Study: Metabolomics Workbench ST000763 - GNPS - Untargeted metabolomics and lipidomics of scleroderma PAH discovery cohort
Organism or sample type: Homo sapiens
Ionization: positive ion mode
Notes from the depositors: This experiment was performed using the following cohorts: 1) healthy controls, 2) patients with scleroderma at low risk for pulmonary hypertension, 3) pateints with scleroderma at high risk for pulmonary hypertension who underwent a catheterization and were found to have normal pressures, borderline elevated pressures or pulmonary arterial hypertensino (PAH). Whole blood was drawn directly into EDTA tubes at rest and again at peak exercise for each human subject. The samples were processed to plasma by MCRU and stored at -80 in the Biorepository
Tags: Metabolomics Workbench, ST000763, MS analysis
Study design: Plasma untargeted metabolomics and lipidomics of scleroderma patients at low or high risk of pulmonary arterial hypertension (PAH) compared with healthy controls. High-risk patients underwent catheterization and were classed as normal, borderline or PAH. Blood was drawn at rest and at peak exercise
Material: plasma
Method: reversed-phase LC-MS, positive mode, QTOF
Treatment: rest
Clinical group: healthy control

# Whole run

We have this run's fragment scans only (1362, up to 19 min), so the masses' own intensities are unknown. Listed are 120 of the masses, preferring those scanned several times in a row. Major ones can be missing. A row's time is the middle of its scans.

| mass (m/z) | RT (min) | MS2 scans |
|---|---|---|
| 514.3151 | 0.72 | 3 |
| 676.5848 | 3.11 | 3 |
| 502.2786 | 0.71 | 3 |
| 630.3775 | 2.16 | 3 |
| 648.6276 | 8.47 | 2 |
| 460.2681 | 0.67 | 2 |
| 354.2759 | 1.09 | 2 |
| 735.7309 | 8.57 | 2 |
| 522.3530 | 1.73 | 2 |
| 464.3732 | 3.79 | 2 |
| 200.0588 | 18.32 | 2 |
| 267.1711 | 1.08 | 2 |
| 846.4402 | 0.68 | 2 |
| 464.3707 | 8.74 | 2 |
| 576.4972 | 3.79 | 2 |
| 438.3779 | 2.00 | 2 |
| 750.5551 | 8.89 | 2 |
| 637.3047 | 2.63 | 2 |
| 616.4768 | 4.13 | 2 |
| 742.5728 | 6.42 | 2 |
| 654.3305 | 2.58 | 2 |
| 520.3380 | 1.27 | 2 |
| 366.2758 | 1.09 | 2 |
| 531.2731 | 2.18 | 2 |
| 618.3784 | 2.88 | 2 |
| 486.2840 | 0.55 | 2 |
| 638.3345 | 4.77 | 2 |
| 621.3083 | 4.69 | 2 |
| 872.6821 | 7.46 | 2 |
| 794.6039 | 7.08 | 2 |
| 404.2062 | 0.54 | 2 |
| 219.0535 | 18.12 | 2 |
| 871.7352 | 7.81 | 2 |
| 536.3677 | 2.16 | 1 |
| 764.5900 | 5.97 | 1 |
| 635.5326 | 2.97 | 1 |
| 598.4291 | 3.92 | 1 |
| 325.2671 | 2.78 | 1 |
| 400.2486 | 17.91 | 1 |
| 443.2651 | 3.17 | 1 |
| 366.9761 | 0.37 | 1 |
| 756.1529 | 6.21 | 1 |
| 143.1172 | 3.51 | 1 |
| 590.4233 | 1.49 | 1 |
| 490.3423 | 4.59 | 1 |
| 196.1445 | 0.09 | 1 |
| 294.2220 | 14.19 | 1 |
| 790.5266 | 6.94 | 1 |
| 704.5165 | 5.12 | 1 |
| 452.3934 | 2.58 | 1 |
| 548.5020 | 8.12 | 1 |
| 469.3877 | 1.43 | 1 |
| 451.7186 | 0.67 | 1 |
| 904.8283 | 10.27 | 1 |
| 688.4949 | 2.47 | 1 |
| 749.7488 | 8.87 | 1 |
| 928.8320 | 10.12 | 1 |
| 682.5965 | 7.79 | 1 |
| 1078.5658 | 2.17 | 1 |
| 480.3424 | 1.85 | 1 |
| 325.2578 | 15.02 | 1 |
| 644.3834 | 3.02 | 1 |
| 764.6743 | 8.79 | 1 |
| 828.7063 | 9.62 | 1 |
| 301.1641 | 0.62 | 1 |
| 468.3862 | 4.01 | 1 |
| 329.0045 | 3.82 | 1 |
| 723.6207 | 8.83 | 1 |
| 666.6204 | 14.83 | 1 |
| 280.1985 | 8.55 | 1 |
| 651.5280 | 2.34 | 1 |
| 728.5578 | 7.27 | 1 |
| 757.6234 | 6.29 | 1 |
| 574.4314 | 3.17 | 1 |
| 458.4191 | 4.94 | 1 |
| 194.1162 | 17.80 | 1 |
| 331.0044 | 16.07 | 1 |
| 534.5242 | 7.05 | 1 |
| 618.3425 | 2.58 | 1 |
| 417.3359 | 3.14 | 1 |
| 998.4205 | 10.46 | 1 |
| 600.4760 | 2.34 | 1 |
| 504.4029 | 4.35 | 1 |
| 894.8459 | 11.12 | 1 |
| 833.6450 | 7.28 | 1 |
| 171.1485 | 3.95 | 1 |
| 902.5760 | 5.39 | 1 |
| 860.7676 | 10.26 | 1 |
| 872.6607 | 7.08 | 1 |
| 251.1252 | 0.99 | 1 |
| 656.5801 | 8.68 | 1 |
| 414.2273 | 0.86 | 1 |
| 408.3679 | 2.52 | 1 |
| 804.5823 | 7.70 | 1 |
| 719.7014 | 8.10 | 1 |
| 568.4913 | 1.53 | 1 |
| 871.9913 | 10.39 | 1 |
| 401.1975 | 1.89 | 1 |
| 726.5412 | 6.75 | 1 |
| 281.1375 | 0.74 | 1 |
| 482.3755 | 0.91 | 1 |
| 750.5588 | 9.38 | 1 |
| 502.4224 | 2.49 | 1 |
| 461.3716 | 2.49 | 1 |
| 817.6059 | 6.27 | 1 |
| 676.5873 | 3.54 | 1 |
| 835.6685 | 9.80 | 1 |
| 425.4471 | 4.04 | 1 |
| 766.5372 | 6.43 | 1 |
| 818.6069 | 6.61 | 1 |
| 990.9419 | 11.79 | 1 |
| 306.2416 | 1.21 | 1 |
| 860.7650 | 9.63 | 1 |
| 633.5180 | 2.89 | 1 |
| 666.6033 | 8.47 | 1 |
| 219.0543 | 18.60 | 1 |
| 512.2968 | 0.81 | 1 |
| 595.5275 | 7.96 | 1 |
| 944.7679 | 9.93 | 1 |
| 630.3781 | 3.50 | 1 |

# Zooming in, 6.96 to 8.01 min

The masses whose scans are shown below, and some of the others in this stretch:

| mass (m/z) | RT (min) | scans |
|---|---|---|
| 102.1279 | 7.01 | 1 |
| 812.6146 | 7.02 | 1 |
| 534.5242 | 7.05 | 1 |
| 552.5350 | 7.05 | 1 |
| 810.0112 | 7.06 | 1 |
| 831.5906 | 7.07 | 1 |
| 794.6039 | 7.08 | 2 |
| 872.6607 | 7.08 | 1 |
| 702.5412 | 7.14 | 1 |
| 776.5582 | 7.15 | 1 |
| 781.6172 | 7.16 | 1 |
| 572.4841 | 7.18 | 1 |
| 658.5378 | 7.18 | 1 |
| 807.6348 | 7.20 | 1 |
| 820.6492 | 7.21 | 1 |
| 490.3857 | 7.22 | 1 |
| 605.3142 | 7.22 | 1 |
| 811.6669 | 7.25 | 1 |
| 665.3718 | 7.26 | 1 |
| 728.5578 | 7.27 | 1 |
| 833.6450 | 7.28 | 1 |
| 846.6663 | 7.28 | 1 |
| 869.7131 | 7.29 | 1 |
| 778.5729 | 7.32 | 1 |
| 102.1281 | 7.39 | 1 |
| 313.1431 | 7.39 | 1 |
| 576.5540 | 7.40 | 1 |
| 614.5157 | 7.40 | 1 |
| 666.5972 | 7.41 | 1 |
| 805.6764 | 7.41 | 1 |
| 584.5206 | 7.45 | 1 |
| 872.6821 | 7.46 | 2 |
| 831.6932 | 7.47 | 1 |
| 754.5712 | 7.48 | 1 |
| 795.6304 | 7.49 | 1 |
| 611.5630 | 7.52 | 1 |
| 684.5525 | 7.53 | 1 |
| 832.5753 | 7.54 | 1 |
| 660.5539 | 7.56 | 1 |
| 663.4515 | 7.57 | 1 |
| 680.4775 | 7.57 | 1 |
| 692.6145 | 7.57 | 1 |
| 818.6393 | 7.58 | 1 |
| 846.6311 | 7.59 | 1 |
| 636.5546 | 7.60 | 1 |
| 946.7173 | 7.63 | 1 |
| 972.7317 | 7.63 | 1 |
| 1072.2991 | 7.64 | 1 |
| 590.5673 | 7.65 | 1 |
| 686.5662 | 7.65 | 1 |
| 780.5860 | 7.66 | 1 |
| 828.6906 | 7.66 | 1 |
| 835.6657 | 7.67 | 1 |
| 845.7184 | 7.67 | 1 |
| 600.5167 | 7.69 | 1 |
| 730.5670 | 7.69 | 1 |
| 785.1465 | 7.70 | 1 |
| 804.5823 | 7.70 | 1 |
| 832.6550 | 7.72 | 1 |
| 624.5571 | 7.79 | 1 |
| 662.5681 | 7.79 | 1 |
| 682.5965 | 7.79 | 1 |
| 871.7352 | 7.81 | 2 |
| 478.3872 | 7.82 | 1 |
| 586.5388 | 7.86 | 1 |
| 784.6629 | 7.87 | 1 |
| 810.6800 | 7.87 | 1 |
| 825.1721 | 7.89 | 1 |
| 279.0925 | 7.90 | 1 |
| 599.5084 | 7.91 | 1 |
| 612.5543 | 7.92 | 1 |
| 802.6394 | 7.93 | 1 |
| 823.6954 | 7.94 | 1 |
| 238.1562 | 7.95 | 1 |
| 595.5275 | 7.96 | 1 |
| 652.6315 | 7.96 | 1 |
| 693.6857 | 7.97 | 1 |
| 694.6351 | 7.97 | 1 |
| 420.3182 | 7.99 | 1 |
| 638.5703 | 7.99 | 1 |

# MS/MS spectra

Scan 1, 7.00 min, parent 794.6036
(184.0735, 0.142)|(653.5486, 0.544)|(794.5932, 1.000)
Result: Tentatively the lipid PC O-38:5 (C46H84NO7P, [M+H]+).
Peaks:
184.0735 C5H15NO4P+

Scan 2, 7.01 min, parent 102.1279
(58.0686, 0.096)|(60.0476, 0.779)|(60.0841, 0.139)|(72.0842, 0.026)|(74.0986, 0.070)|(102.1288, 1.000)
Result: Best ion formula, uncertain: C6H16N+.

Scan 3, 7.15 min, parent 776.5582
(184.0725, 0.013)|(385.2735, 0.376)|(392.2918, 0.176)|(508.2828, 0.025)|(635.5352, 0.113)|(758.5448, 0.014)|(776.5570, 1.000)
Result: Tentatively the lipid PE O-40:7 (C45H78NO7P, [M+H]+).
Peaks:
776.5570 C45H79NO7P+ (precursor)
508.2828 C27H43NO6P+
392.2918 C20H43NO4P+

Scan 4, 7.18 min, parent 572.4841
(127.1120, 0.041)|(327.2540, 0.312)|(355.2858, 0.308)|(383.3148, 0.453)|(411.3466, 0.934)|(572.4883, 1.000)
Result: Level 3: TG 30:0 | C33H62O6 | [M+NH4]+. Sum composition; the individual chains are not resolved.
Peaks:
572.4883 C33H66NO6+ (precursor)
411.3466 C25H47O4+
383.3148 C23H43O4+
355.2858 C21H39O4+
327.2540 C19H35O4+
127.1120 C8H15O+

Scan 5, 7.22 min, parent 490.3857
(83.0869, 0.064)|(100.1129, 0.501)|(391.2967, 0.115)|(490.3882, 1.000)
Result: Ion C30H52NO4+, likely [M+H]+ of C30H51NO4; structure open. Likely class: Steroids and steroid derivatives. A better scan would help confirm this.
Peaks:
490.3882 C30H52NO4+ (precursor)
100.1129 C6H14N+

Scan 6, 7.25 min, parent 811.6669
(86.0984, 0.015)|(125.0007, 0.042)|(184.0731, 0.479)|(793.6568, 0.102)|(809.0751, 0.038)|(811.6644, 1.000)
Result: Lipid: SM 42:3;O2 (C47H91N2O6P, [M+H]+). Sum composition; the individual chains are not resolved.
Peaks:
811.6644 C47H92N2O6P+ (precursor)
793.6568 C47H90N2O5P+ (H2O lost)
184.0731 C5H15NO4P+
125.0007 C2H6O4P+

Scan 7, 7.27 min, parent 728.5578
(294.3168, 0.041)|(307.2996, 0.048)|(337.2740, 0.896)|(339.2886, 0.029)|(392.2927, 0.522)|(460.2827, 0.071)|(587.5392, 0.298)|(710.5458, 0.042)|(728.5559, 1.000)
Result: Tentatively the lipid PE O-36:3 (C41H78NO7P, [M+H]+).
Peaks:
728.5559 C41H79NO7P+ (precursor)
710.5458 C41H77NO6P+ (H2O lost)
587.5392 C39H71O3+
460.2827 C23H43NO6P+
337.2740 C21H37O3+
307.2996 C21H39O+
294.3168 C20H40N+

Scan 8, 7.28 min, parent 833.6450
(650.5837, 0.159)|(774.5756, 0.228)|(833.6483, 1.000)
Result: Appears at about the same time as scan 6, and the two masses fit one molecule, C47H91N2O6P, as [M+H]+ there and [M+Na]+ here. Likely the lipid SM 42:3;O2 (C47H91N2O6P, [M+Na]+).
Peaks:
833.6483 C47H91N2NaO6P+ (precursor)
774.5756 C44H82NNaO6P+ (C3H9N lost)

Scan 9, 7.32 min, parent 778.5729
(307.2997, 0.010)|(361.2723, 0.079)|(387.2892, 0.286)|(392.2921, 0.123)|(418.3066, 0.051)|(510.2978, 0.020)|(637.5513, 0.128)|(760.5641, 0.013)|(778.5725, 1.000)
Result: Tentatively the lipid PE O-40:6 (C45H80NO7P, [M+H]+).
Peaks:
778.5725 C45H81NO7P+ (precursor)
760.5641 C45H79NO6P+ (H2O lost)
510.2978 C27H45NO6P+
418.3066 C22H45NO4P+
392.2921 C20H43NO4P+
387.2892 C25H39O3+
361.2723 C23H37O3+

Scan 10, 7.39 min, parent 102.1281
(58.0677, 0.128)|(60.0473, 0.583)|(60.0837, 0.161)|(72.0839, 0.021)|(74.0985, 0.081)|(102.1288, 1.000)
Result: Best ion formula, uncertain: C6H16N+.

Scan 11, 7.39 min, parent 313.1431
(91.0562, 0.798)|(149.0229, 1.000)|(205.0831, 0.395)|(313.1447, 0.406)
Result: Composition C19H21O4+; not identified further. A better scan would help confirm this.

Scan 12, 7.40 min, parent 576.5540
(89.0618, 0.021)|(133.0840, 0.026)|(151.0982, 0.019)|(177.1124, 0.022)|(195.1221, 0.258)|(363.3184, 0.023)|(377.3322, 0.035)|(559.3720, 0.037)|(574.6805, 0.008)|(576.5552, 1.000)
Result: Ion C34H74NO5+, likely [M+NH4]+ of C34H70O5; structure open. A better scan would help confirm this.
Candidates for C34H70O5 [M+NH4]+, with the chance of each:
CCCCCCCCCCCCCCCCCCCCCCCCCCOCCOCCOCCOCCO (in silico), p=11%
CCCCCCCCCCCCCOCCOCCOCCOCCOCCCCCCCCCCCCC, p=3%
something else, p=86%
Peaks:
576.5552 C34H74NO5+ (precursor)
195.1221 C8H19O5+

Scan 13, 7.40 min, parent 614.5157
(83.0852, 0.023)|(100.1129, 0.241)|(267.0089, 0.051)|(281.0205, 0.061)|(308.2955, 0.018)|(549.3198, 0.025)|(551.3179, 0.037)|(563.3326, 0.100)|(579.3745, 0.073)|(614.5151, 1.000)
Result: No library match. Formula: undetermined. Small ions: 100.1129 C6H14N+, 83.0852 C6H11+.

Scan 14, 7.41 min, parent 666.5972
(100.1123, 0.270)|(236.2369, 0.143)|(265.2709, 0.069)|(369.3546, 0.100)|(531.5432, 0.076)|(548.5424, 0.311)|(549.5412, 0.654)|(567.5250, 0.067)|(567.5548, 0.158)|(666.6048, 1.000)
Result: Best ion formula, uncertain: C41H80NO5+. A better scan would help confirm this.
Peaks:
666.6048 C41H80NO5+ (precursor)
549.5412 C40H69+
548.5424 C36H70NO2+
236.2369 C16H30N+

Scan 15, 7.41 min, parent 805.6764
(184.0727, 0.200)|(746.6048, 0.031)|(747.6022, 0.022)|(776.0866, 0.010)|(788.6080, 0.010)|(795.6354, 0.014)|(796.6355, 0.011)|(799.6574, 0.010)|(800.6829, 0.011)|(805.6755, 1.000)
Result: Best ion formula, uncertain: C45H94N2O7P+.
Peaks:
805.6755 C45H94N2O7P+ (precursor)
747.6022 C41H84N2O7P+ (C4H10 lost)
746.6048 C42H85NO7P+ (C3H9N lost)
184.0727 C5H15NO4P+

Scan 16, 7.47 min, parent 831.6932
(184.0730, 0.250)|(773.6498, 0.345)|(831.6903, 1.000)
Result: Likely the lipid SM 42:1;O3 (C47H95N2O7P, [M+H]+). A better scan would help confirm this.
Peaks:
831.6903 C47H96N2O7P+ (precursor)
773.6498 C44H90N2O6P+ (C3H6O lost)
184.0730 C5H15NO4P+

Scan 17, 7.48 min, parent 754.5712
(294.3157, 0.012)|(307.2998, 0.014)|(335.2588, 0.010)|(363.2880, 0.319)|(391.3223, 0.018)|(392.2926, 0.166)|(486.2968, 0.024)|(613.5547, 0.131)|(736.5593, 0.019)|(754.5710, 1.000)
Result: Tentatively the lipid PE O-38:4 (C43H80NO7P, [M+H]+).
Peaks:
754.5710 C43H81NO7P+ (precursor)
613.5547 C41H73O3+
486.2968 C25H45NO6P+
391.3223 C25H43O3+
363.2880 C23H39O3+
307.2998 C21H39O+

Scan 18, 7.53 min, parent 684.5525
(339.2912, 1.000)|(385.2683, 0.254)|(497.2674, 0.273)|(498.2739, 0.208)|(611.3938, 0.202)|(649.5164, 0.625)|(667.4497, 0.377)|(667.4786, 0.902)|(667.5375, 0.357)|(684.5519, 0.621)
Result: Composition C43H74NO5+; not identified further. A better scan would help confirm this.

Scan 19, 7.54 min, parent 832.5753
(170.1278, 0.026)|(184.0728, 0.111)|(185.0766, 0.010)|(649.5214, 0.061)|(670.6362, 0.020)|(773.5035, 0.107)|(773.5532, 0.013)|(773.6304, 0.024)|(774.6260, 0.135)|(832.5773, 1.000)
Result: Best ion formula, uncertain: C46H84NNaO8P+. A better scan would help confirm this.

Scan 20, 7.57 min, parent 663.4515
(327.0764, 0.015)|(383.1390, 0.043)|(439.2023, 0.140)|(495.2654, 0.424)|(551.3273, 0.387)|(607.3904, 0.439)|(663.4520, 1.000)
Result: [M+H]+ of Tris(2,4-di-tert-butylphenyl)phosphate (C42H63O4P); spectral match. CC(C)(C)c1ccc(OP(=O)(Oc2ccc(C(C)(C)C)cc2C(C)(C)C)Oc2ccc(C(C)(C)C)cc2C(C)(C)C)c(C(C)(C)C)c1 Regioisomers cannot be ruled out by MS2.
Peaks:
663.4520 C42H64O4P+ (precursor)
607.3904 C38H56O4P+ (C4H8 lost)
551.3273 C34H48O4P+
495.2654 C30H40O4P+
439.2023 C26H32O4P+
383.1390 C22H24O4P+

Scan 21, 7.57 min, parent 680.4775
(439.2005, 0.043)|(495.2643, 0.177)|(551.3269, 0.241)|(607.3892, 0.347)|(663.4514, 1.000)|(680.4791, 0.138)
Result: Comes out with scan 20, and together they fit one molecule, C42H63O4P, as [M+H]+ there and [M+NH4]+ here. [M+NH4]+ of C42H63O4P, probably Tris(2,4-di-tert-butylphenyl)phosphate, CC(C)(C)c1ccc(OP(=O)(Oc2ccc(C(C)(C)C)cc2C(C)(C)C)Oc2ccc(C(C)(C)C)cc2C(C)(C)C)c(C(C)(C)C)c1. Likely class: Organic phosphoric acids and derivatives.
Candidates for C42H63O4P [M+NH4]+, with the chance of each:
Tris(2,4-di-tert-butylphenyl)phosphate, CC(C)(C)c1ccc(OP(=O)(Oc2ccc(C(C)(C)C)cc2C(C)(C)C)Oc2ccc(C(C)(C)C)cc2C(C)(C)C)c(C(C)(C)C)c1, p=73%
tris(3,5-ditert-butylphenyl) phosphate, CC(C)(C)c1cc(OP(=O)(Oc2cc(C(C)(C)C)cc(C(C)(C)C)c2)Oc2cc(C(C)(C)C)cc(C(C)(C)C)c2)cc(C(C)(C)C)c1, p=4%
something else, p=23%
Peaks:
680.4791 C42H67NO4P+ (precursor)
663.4514 C42H64O4P+ (NH3 lost)
607.3892 C38H56O4P+ (C4H11N lost)
551.3269 C34H48O4P+
495.2643 C30H40O4P+

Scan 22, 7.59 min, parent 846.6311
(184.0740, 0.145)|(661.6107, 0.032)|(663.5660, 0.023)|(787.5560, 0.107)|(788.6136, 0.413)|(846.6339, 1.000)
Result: Best ion formula, uncertain: C50H89NO7P+. A better scan would help confirm this.

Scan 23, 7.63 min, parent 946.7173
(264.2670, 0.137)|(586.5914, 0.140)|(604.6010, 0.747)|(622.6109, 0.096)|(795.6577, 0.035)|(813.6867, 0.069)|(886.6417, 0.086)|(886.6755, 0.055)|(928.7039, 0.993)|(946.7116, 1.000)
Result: Level 3: C52H99NO13 | [M+H]+ | Hex2Cer 18:1;O2/22:0 or isomer. Class: dihexosylceramide.
Peaks:
946.7116 C52H100NO13+ (precursor)
928.7039 C52H98NO12+ (H2O lost)
622.6109 C40H80NO3+
604.6010 C40H78NO2+
586.5914 C40H76NO+
264.2670 C18H34N+

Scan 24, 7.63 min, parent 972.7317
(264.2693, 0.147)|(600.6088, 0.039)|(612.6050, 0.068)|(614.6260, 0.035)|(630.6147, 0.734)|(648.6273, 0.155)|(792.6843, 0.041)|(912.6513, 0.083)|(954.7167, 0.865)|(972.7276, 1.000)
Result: Composition C54H102NO13+; not identified further. Likely class: Sphingolipids.
Peaks:
972.7276 C54H102NO13+ (precursor)
792.6843 C52H90NO4+
648.6273 C42H82NO3+
630.6147 C42H80NO2+
614.6260 C42H80NO+
600.6088 C41H78NO+
264.2693 C18H34N+

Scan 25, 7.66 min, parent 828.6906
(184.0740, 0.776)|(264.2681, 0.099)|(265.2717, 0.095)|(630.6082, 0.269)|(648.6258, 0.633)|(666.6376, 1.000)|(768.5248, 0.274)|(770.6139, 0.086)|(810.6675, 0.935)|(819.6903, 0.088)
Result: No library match. Formula: undetermined. Mass differences fit C6H10O5 to 666.6376, C6H12O6 to 648.6258.

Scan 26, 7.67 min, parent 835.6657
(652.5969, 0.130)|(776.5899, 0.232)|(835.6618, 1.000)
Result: [M+Na]+ of SM 42:2;O2, C47H93N2O6P.
Peaks:
835.6618 C47H93N2NaO6P+ (precursor)
776.5899 C44H84NNaO6P+ (C3H9N lost)

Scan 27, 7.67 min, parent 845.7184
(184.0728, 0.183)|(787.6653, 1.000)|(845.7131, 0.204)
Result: Best ion formula, uncertain: C48H97N2O9+. Another ion of the same compound would help confirm this.
Peaks:
845.7131 C48H97N2O9+ (precursor)
787.6653 C46H91O9+ (C2H6N2 lost)

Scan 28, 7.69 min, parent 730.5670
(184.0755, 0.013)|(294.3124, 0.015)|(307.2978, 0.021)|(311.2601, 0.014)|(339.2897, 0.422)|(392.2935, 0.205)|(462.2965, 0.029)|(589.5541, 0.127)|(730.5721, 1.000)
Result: Tentatively the lipid PE O-36:2 (C41H80NO7P, [M+H]+).
Peaks:
730.5721 C41H81NO7P+ (precursor)
589.5541 C39H73O3+
462.2965 C23H45NO6P+
339.2897 C21H39O3+
307.2978 C21H39O+

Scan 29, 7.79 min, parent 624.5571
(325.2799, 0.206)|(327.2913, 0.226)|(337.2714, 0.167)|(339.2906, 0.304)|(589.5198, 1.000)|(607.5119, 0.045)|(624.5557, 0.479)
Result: diacylglycerol; DG 35:2; C38H70O5; [M+NH4]+. Sum composition; the individual chains are not resolved.
Peaks:
624.5557 C38H74NO5+ (precursor)
589.5198 C38H69O4+ (H2O + NH3 lost)
339.2906 C21H39O3+
327.2913 C20H39O3+

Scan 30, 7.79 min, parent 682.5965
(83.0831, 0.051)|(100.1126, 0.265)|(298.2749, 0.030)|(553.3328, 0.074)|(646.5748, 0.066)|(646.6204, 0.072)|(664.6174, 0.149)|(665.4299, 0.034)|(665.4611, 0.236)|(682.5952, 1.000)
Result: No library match. Formula: undetermined. Mass differences fit HCl to 646.6204, 2 H2O to 646.5748. Small ions: 100.1126 C6H14N+.

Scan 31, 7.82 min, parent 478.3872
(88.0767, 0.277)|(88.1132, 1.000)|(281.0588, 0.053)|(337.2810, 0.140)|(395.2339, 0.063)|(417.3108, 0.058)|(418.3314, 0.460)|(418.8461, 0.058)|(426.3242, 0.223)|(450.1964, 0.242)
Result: Best ion formula, uncertain: C29H52NO4+. A better scan would help confirm this.

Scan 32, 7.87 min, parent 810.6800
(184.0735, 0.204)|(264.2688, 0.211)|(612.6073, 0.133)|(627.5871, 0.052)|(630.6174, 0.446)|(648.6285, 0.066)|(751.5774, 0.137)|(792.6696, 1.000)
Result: Tentatively the lipid HexCer 42:2;O2 (C48H91NO8, [M+H]+).
Peaks:
792.6696 C48H90NO7+ (H2O lost)
648.6285 C42H82NO3+
630.6174 C42H80NO2+
612.6073 C42H78NO+
264.2688 C18H34N+

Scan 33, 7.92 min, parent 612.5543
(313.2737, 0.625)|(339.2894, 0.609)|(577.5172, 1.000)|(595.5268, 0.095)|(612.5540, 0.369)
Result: [M+NH4]+ of DG 16:0_18:1, C37H70O5 (rule-based lipid annotation).
Peaks:
612.5540 C37H74NO5+ (precursor)
595.5268 C37H71O5+ (NH3 lost)
577.5172 C37H69O4+ (H2O + NH3 lost)
339.2894 C21H39O3+
313.2737 C19H37O3+

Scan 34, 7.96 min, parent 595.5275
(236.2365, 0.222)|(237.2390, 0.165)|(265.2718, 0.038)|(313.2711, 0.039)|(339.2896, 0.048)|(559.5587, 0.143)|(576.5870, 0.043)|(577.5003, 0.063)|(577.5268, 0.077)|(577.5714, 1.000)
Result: Appears at about the same time as scan 33, and together they fit one molecule, C37H70O5, as [M+NH4]+ there and [M+H]+ here. The ion is then C37H71O5+.

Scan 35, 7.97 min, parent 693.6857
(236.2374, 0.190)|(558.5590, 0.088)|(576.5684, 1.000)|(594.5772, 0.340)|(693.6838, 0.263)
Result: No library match. Formula candidates: C44H89N2O3+, score 0.42.

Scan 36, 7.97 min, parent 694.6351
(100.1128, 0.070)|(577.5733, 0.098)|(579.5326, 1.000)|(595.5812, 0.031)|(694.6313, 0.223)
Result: Best ion formula, uncertain: C43H84NO5+.
Peaks:
694.6313 C43H84NO5+ (precursor)
579.5326 C37H71O4+
577.5733 C42H73+
100.1128 C6H14N+

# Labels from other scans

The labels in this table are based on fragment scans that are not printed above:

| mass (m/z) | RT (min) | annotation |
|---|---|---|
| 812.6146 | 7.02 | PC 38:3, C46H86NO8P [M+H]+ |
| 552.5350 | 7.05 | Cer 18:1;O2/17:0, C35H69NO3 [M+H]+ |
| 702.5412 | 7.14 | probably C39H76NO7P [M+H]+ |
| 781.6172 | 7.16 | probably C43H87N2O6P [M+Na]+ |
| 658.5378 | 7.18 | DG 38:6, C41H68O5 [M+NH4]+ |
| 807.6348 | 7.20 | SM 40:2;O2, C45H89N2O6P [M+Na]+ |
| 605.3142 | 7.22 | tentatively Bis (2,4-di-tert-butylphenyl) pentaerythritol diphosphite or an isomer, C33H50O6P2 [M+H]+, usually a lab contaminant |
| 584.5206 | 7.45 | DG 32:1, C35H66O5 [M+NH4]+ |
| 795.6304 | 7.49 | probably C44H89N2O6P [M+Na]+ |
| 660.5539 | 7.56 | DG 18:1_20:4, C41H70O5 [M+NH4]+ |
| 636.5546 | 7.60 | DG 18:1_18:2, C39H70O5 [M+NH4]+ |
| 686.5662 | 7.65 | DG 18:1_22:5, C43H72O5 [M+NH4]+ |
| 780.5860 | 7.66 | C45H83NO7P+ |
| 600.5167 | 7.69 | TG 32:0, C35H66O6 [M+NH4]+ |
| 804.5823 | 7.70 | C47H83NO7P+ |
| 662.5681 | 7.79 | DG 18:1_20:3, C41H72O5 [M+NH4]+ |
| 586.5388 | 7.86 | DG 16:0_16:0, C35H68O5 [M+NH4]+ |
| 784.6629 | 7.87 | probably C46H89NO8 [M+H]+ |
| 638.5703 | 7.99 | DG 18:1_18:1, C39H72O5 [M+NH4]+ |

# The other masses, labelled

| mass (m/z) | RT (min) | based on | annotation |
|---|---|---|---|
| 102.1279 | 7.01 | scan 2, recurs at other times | tentatively C6H16N+ (perhaps background, or a peak's tail) |
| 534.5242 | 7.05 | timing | probably [M+H-H2O]+ of the molecule that gives 552.5350 (Cer 18:1;O2/17:0) |
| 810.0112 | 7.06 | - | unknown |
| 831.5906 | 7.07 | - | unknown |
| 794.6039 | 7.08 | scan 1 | tentatively PC O-38:5, C46H84NO7P [M+H]+ |
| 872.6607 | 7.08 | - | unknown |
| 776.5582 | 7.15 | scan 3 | tentatively PE O-40:7, C45H78NO7P [M+H]+ |
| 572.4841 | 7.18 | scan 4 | TG 30:0, C33H62O6 [M+NH4]+ |
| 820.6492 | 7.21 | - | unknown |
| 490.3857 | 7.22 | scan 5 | probably C30H51NO4 [M+H]+ |
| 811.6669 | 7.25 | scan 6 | SM 42:3;O2, C47H91N2O6P [M+H]+ |
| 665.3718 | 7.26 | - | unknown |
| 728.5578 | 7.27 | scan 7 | tentatively PE O-36:3, C41H78NO7P [M+H]+ |
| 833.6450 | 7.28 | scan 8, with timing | probably [M+Na]+ of the molecule that gives 811.6669 (SM 42:3;O2) |
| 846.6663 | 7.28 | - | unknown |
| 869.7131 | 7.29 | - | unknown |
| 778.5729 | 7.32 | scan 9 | tentatively PE O-40:6, C45H80NO7P [M+H]+ |
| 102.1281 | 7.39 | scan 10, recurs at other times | tentatively C6H16N+ (perhaps background, or a peak's tail) |
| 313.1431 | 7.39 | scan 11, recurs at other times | probably C19H21O4+ (perhaps background, or a peak's tail) |
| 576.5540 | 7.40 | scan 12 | probably C34H70O5 [M+NH4]+ |
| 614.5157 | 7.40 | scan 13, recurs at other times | unknown (perhaps background, or a peak's tail) |
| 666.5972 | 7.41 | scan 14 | tentatively C41H80NO5+ |
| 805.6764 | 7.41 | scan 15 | tentatively C45H94N2O7P+ |
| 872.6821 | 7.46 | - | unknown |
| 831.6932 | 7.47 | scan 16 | likely SM 42:1;O3, C47H95N2O7P [M+H]+ |
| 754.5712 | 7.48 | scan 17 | tentatively PE O-38:4, C43H80NO7P [M+H]+ |
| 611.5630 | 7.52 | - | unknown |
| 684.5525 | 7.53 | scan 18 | probably C43H74NO5+ |
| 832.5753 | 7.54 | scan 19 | tentatively C46H84NNaO8P+ |
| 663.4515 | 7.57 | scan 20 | putatively Tris(2,4-di-tert-butylphenyl)phosphate, C42H63O4P [M+H]+, usually a lab contaminant |
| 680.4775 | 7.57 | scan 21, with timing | probably [M+NH4]+ of the molecule that gives 663.4515 (putatively Tris(2,4-di-tert-butylphenyl)phosphate), usually a lab contaminant |
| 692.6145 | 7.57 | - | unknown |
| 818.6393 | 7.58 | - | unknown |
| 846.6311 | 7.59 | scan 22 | tentatively C50H89NO7P+ |
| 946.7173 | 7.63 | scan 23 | tentatively Hex2Cer 18:1;O2/22:0 or an isomer, C52H99NO13 [M+H]+ |
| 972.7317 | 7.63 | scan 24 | C54H102NO13+ |
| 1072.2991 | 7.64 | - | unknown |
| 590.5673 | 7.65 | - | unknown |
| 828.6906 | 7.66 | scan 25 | unknown |
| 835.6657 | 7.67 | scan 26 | SM 42:2;O2, C47H93N2O6P [M+Na]+ |
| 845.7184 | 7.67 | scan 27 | tentatively C48H97N2O9+ |
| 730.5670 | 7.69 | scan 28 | tentatively PE O-36:2, C41H80NO7P [M+H]+ |
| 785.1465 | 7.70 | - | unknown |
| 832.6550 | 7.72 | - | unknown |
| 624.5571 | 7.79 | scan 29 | DG 35:2, C38H70O5 [M+NH4]+ |
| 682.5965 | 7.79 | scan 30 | unknown |
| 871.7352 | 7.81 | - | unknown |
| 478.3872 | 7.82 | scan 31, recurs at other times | tentatively C29H52NO4+ (perhaps background, or a peak's tail) |
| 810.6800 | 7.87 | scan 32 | tentatively HexCer 42:2;O2, C48H91NO8 [M+H]+ |
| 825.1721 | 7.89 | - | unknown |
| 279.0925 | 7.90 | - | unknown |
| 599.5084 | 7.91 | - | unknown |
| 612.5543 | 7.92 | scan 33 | DG 16:0_18:1, C37H70O5 [M+NH4]+ |
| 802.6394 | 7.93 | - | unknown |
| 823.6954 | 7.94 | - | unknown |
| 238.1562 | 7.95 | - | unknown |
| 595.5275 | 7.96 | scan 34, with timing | probably [M+H]+ of the molecule that gives 612.5543 (DG 16:0_18:1) |
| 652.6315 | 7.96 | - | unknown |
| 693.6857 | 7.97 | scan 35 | unknown |
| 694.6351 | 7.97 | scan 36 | tentatively C43H84NO5+ |
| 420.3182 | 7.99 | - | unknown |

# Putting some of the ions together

- At 7.05 min, 2 masses probably come from one molecule, Cer 18:1;O2/17:0 (C35H69NO3): 552.5350 [M+H]+ and 534.5242 [M+H-H2O]+.
- At 7.25 min, 2 masses probably come from one molecule, SM 42:3;O2 (C47H91N2O6P): 811.6669 [M+H]+ and 833.6450 [M+Na]+.
- At 7.57 min, 2 masses probably come from one molecule, putatively Tris(2,4-di-tert-butylphenyl)phosphate (C42H63O4P), usually a lab contaminant: 663.4515 [M+H]+ and 680.4775 [M+NH4]+.
- At 7.92 min, 2 masses probably come from one molecule, DG 16:0_18:1 (C37H70O5): 612.5543 [M+NH4]+ and 595.5275 [M+H]+.